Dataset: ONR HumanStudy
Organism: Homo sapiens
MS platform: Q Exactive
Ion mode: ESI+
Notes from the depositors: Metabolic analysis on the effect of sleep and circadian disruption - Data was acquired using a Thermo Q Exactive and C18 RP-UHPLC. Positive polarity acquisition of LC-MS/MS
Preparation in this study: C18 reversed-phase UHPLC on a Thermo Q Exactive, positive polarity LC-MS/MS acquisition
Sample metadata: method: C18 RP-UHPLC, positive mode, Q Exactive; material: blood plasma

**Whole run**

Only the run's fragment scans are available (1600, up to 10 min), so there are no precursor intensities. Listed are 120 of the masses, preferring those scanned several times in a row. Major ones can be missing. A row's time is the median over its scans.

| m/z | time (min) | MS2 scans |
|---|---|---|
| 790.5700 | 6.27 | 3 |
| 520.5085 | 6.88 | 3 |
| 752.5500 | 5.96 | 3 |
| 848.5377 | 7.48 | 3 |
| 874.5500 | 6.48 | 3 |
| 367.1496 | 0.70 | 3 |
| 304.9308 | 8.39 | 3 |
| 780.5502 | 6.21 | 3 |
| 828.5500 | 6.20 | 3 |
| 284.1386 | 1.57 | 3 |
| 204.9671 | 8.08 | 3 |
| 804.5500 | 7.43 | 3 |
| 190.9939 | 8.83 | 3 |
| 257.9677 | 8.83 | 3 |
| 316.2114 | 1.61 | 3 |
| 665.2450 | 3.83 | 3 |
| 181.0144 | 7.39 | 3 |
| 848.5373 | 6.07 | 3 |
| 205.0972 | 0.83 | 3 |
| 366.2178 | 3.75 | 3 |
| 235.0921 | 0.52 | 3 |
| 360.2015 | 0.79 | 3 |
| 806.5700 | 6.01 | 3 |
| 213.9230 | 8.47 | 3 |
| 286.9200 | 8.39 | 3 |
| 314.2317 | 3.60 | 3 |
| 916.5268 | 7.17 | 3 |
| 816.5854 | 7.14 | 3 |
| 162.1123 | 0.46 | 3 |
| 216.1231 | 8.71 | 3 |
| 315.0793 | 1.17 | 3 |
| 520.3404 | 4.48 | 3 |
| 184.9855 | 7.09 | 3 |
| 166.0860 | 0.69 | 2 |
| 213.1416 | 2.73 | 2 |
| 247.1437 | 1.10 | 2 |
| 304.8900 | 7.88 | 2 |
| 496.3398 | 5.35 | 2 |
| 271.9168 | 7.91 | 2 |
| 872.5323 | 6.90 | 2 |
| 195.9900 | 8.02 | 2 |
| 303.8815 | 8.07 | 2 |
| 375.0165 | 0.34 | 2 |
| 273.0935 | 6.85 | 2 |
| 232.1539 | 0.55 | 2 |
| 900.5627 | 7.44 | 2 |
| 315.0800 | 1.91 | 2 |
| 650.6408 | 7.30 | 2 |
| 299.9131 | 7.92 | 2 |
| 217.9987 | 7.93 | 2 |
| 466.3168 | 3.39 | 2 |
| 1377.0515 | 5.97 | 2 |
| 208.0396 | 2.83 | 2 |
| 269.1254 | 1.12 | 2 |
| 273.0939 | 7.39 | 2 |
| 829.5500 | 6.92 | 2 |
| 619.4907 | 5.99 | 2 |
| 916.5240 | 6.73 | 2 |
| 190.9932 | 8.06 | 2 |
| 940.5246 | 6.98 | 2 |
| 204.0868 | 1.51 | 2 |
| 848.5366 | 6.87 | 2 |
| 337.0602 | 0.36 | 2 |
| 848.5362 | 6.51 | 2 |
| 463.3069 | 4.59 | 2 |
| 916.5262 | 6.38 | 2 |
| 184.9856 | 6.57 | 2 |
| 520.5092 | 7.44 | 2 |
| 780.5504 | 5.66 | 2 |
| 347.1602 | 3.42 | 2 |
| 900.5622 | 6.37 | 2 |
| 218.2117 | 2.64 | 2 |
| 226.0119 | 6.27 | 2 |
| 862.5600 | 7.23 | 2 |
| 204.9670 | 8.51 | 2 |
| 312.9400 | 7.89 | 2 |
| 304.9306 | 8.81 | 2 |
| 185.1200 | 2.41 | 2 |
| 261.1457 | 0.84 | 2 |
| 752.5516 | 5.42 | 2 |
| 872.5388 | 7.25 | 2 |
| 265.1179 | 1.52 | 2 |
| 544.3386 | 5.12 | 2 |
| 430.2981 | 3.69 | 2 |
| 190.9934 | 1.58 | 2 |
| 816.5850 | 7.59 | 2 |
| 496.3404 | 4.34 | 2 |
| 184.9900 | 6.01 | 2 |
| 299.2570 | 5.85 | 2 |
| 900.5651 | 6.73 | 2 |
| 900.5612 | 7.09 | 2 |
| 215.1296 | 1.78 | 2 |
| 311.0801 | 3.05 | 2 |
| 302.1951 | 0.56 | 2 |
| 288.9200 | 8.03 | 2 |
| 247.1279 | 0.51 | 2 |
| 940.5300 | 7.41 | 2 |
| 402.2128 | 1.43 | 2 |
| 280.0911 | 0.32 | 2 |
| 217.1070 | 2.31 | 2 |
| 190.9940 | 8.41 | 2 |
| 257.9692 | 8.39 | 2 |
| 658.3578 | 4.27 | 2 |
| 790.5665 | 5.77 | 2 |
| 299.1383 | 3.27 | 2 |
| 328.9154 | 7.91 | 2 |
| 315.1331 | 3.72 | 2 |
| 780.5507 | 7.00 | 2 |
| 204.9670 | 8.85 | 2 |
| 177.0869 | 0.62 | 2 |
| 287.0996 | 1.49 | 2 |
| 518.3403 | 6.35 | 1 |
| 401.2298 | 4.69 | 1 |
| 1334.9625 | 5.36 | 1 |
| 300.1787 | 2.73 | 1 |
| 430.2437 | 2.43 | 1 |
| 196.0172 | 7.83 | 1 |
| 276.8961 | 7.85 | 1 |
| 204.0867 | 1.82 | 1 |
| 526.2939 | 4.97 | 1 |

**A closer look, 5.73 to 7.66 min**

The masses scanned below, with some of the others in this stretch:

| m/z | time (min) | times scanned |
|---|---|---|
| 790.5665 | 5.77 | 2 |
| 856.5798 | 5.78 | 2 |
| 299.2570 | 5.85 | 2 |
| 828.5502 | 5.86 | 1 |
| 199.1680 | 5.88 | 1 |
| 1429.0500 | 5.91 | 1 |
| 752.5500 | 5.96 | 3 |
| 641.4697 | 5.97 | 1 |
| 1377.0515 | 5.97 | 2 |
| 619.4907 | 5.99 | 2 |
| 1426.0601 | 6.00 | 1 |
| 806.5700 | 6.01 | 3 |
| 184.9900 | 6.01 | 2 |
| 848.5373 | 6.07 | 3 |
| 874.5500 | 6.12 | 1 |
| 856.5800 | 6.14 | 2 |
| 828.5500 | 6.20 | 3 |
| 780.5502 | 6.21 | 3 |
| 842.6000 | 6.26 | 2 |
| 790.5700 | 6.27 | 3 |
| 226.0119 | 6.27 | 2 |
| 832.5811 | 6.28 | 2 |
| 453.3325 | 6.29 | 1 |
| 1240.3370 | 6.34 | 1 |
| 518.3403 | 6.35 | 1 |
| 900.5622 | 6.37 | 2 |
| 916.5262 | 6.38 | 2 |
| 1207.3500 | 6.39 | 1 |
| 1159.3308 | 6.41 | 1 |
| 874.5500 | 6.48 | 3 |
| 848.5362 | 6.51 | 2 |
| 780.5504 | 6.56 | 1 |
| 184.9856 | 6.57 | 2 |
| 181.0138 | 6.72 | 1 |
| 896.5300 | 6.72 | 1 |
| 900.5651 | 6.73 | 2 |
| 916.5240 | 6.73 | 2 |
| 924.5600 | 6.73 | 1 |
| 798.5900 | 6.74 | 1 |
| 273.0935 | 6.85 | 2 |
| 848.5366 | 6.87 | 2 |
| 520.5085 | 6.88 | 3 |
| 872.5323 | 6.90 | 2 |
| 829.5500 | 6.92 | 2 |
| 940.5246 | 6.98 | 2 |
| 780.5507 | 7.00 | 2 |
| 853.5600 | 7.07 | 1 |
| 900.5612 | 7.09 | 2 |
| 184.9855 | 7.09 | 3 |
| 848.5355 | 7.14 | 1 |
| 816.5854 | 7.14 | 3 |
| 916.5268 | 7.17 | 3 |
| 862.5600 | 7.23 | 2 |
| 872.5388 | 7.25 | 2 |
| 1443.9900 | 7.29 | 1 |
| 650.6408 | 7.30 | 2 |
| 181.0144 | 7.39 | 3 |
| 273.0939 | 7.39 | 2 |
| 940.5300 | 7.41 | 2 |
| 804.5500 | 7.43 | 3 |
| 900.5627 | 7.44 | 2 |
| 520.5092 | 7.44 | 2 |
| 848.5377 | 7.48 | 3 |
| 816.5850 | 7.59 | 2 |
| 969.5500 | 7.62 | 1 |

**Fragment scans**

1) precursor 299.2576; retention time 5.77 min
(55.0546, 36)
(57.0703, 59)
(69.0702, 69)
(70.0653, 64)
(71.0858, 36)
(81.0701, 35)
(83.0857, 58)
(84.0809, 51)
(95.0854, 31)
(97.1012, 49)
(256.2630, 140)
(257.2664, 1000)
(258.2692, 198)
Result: Composition C18H35O3+; not identified further. This scan alone may not settle the call. Much of the strong signal is not assigned to this ion.

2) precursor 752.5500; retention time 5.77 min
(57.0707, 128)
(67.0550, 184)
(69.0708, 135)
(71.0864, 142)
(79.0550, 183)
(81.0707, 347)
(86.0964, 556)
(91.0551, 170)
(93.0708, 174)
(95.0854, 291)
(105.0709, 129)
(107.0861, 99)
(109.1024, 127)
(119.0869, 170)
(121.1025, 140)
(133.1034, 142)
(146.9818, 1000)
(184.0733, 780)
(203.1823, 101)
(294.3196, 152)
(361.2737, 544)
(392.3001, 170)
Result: Fragments with one fitting formula: 95.0854 C7H11+, 86.0964 C5H12N+, 81.0707 C6H9+, 79.0550 C6H7+, 67.0550 C5H7+. No confident formula. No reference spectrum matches.

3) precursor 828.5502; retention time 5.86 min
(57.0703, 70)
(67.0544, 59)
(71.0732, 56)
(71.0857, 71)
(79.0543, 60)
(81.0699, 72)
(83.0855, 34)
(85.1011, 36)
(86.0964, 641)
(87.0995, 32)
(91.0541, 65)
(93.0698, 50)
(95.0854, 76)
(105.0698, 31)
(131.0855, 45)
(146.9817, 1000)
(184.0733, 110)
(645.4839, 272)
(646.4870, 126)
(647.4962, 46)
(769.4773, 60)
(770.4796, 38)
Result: Peaks explained: 146.9817 C2H5NaO4P+, 95.0854 C7H11+, 86.0964 C5H12N+, 81.0699 C6H9+. Ion C46H80NNaO8P+, likely [M+Na]+ of C46H80NO8P; structure open. (p = 0.83) Class: Glycerophospholipids.

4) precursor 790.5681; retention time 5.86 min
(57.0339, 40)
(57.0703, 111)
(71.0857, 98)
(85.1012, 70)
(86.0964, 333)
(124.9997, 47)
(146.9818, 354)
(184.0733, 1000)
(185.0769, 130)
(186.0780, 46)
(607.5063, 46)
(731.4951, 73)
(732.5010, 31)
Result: Best ion formula, uncertain: C44H82NNaO7P+. (p = 0.56) Class: Glycerophospholipids.

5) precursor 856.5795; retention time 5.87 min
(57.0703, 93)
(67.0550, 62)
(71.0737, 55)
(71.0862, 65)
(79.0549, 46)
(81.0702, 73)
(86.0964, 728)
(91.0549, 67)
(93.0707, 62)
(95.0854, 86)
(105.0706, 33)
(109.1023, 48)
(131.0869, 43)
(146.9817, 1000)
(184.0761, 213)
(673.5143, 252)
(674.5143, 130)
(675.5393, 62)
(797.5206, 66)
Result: Peaks explained: 146.9817 C2H5NaO4P+, 86.0964 C5H12N+. Probably PC 40:6, C48H84NO8P, as [M+Na]+. (p = 0.81)

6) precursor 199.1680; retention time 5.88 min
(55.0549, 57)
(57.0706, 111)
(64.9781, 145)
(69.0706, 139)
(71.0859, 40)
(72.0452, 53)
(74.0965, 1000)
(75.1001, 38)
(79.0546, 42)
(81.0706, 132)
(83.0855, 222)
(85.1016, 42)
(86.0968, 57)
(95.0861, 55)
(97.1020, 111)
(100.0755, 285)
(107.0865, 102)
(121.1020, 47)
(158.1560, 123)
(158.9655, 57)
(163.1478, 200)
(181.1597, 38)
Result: Mass differences fit 2 H2O to 163.1478. Assigned ions: 163.1478 C12H19+, 83.0855 C6H11+, 81.0706 C6H9+, 69.0706 C5H9+. Composition C12H23O2+; not identified further. Much of the strong signal is not assigned to this ion.

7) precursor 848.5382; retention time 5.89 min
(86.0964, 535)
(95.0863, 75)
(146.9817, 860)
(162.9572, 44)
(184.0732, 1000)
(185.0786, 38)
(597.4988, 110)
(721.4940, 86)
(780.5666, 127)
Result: Best ion formula, uncertain: C45H80NNaO10P+. Another ion of the same compound would help confirm this. (p = 0.55)

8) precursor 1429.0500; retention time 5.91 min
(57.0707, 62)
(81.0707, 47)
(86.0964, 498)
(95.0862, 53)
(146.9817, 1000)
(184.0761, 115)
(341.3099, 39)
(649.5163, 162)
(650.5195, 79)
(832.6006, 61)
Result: Fragments with one fitting formula: 95.0862 C7H11+, 86.0964 C5H12N+, 57.0707 C4H9+. No confident formula. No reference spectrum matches.

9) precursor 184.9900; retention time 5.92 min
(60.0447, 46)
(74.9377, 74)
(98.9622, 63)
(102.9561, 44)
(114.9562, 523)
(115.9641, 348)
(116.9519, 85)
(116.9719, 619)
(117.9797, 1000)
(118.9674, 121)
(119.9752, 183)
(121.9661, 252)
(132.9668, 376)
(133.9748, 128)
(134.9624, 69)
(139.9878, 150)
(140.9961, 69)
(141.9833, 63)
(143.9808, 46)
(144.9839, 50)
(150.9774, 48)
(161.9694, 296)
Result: Likely inorganic or metal-containing ion. (p = 0.80)

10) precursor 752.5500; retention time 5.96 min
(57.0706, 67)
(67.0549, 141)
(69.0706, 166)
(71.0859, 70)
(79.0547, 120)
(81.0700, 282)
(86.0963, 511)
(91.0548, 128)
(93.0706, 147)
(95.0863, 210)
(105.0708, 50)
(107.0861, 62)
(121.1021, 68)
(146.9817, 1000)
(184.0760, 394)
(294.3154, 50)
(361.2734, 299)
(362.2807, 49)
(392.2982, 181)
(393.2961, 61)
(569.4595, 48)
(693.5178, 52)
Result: Fragments with one fitting formula: 95.0863 C7H11+, 93.0706 C7H9+, 86.0963 C5H12N+, 81.0700 C6H9+, 69.0706 C5H9+. No confident formula. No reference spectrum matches.

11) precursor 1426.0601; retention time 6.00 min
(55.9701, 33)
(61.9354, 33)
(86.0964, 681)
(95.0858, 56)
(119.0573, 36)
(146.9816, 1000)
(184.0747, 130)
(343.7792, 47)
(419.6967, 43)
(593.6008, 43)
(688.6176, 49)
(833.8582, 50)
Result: Fragments with one fitting formula: 95.0858 C7H11+, 86.0964 C5H12N+. No confident formula. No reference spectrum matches.

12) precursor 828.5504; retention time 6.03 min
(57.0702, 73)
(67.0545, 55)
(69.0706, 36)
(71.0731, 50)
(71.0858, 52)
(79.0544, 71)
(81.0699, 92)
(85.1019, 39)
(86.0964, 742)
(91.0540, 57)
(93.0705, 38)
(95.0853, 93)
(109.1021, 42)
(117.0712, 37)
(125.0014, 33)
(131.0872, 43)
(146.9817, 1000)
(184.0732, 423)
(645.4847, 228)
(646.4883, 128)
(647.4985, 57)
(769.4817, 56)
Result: Ion C46H80NNaO8P+, likely [M+Na]+ of C46H80NO8P; structure open. (p = 0.84) Class: Glycerophospholipids.

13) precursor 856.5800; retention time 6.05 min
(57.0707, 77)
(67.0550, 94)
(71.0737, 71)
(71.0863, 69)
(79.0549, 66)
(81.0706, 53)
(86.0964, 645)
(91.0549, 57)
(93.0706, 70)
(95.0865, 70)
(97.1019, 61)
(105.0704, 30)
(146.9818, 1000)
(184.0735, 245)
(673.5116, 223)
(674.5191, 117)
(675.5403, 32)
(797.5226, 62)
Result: Probably PC 40:6, C48H84NO8P, as [M+Na]+. (p = 0.82)

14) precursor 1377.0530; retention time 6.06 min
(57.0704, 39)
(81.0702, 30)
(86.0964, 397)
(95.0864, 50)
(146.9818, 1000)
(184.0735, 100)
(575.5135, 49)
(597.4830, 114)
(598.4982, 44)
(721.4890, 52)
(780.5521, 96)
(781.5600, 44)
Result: Fragments with one fitting formula: 95.0864 C7H11+, 86.0964 C5H12N+. No confident formula. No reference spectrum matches.

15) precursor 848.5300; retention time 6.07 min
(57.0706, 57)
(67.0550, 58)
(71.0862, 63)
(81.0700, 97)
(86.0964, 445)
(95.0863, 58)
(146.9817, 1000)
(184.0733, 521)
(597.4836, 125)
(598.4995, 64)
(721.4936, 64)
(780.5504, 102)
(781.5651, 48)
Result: Fragments with one fitting formula: 95.0863 C7H11+, 86.0964 C5H12N+, 81.0700 C6H9+, 71.0862 C5H11+, 67.0550 C5H7+. No confident formula. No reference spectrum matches.

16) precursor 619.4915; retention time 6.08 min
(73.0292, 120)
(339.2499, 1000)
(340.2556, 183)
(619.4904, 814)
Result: Assigned product ions: 339.2499 C18H36NaO4+, 73.0292 C3H5O2+. Best ion formula, uncertain: C36H68NaO6+. (p = 0.61)

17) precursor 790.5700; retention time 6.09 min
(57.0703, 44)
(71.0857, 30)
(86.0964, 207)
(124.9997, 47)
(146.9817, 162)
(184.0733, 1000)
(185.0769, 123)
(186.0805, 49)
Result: Assigned product ions: 146.9817 C2H5NaO4P+, 86.0964 C5H12N+, 57.0703 C4H9+. Best ion formula, uncertain: C44H82NNaO7P+. (p = 0.56) Class: Glycerophospholipids.

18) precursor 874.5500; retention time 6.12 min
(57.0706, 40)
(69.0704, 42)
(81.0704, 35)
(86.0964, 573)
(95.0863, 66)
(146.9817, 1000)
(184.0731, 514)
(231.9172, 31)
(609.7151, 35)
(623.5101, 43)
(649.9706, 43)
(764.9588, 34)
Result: Fragments with one fitting formula: 95.0863 C7H11+, 86.0964 C5H12N+. No confident formula. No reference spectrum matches.

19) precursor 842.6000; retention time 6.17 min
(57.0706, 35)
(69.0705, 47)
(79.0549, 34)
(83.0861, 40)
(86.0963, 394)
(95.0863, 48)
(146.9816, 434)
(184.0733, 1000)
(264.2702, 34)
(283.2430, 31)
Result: Best ion formula, uncertain: C48H86NNaO7P+. Another ion of the same compound would help confirm this. (p = 0.62)

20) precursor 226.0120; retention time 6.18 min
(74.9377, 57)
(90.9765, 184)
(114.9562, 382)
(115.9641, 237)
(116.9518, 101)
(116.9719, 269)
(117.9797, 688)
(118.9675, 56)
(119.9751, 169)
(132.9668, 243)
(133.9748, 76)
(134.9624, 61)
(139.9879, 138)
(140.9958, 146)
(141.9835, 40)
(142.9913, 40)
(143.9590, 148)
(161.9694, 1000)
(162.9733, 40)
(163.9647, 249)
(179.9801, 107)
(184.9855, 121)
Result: Likely inorganic or metal-containing ion. (p = 0.80)

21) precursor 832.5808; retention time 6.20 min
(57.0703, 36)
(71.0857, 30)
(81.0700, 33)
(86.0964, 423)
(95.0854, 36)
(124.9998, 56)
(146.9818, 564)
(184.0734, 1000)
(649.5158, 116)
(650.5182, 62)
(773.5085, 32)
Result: Fragment formulas: 146.9818 C2H5NaO4P+, 86.0964 C5H12N+. Best ion formula, uncertain: C46H84NNaO8P+. (p = 0.81) Class: Glycerophospholipids.

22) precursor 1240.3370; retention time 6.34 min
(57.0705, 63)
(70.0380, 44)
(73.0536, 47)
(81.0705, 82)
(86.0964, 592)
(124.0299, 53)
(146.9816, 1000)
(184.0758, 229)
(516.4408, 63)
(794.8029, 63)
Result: Fragments with one fitting formula: 86.0964 C5H12N+, 81.0705 C6H9+, 57.0705 C4H9+. No confident formula. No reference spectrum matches.

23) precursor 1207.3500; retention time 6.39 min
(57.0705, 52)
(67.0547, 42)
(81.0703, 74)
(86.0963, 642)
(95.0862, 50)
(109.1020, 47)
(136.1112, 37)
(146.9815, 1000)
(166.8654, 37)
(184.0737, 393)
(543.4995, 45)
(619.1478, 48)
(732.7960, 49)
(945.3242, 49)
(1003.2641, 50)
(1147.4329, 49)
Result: Fragments with one fitting formula: 95.0862 C7H11+, 86.0963 C5H12N+, 81.0703 C6H9+, 57.0705 C4H9+. No confident formula. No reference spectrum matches.

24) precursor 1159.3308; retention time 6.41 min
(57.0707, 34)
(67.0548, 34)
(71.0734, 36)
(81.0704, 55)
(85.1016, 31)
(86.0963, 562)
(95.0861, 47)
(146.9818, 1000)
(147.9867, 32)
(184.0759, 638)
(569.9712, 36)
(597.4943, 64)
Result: Fragments with one fitting formula: 86.0963 C5H12N+, 81.0704 C6H9+. No confident formula. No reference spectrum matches.

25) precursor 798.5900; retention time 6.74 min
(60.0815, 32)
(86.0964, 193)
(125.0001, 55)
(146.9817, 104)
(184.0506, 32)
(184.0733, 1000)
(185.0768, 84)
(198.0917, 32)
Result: Best ion formula, uncertain: C45H83NO8P+. What was isolated is the M+2 isotope of that ion. (p = 0.52)

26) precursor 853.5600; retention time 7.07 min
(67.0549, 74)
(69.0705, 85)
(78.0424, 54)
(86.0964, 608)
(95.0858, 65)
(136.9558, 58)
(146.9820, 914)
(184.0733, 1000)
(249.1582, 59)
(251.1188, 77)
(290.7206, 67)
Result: Fragments with one fitting formula: 95.0858 C7H11+, 86.0964 C5H12N+, 69.0705 C5H9+, 67.0549 C5H7+. No confident formula. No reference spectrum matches.

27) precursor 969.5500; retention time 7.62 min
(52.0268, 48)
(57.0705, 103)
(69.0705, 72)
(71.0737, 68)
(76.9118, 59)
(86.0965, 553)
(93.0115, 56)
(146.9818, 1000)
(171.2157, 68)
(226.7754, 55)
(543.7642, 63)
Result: Fragments with one fitting formula: 86.0965 C5H12N+, 69.0705 C5H9+, 57.0705 C4H9+. Often a marker: 86.0965 (leucine or isoleucine immonium); isomers are possible. No confident formula. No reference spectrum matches.

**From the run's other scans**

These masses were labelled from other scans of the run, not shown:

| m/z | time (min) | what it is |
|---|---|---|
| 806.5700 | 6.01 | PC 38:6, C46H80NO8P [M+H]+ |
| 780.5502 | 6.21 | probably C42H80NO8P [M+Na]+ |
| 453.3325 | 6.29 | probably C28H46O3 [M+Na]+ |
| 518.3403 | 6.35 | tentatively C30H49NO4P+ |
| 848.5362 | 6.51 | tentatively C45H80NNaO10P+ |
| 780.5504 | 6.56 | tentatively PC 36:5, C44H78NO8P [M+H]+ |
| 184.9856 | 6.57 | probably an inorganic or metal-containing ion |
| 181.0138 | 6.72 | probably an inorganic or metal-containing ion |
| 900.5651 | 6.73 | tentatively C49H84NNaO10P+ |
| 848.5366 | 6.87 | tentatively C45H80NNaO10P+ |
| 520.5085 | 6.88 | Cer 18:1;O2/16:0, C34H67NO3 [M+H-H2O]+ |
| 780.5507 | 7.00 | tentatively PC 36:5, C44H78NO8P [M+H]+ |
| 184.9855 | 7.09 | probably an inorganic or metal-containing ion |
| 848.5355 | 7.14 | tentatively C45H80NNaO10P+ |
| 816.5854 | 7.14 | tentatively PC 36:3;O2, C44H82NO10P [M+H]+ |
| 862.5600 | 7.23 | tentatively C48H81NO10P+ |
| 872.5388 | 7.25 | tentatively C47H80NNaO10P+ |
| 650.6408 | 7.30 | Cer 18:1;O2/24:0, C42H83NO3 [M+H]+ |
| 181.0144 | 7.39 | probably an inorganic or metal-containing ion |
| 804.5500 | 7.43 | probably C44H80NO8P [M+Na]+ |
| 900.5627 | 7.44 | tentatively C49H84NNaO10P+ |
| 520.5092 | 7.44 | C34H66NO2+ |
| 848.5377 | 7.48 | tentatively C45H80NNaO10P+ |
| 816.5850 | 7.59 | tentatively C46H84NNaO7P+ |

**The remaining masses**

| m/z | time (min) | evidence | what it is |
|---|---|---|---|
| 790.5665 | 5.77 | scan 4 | tentatively C44H82NNaO7P+ |
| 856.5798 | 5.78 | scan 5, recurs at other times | likely PC 40:6, C48H84NO8P [M+Na]+ (perhaps background, or a peak's tail) |
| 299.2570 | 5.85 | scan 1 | probably C18H35O3+ (the spectrum may be mixed) |
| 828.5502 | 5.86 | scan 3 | probably C46H80NO8P [M+Na]+ |
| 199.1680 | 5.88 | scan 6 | probably C12H23O2+ (the spectrum may be mixed) |
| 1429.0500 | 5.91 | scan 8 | unassigned |
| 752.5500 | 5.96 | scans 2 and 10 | unassigned |
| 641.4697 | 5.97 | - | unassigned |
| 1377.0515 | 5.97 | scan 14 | unassigned |
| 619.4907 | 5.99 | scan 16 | tentatively C36H68NaO6+ |
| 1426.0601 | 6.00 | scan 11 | unassigned |
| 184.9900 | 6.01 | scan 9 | probably an inorganic or metal-containing ion |
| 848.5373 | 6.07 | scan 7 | tentatively C45H80NNaO10P+ |
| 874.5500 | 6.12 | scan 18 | unassigned |
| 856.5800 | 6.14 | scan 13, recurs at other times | likely PC 40:6, C48H84NO8P [M+Na]+ (perhaps background, or a peak's tail) |
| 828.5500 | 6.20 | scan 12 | probably C46H80NO8P [M+Na]+ |
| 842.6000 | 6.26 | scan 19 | tentatively C48H86NNaO7P+ |
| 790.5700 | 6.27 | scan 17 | tentatively C44H82NNaO7P+ |
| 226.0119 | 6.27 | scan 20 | probably an inorganic or metal-containing ion |
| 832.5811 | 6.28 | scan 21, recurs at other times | tentatively C46H84NNaO8P+ (perhaps background, or a peak's tail) |
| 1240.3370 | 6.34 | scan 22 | unassigned |
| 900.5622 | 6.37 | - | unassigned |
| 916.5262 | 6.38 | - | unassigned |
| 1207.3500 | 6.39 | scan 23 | unassigned |
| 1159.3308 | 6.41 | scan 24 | unassigned |
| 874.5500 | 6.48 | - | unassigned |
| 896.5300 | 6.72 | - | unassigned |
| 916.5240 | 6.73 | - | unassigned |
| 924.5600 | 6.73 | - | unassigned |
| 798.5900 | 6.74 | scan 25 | perhaps an isotope peak of C45H83NO8P+ |
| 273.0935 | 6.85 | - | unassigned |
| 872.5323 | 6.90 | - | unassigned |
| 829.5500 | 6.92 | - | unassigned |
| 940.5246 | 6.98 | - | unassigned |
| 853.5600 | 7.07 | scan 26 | unassigned |
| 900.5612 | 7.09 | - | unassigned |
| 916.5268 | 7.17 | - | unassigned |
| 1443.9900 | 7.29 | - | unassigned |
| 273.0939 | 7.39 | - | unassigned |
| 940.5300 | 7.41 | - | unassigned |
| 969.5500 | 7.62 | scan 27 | unassigned |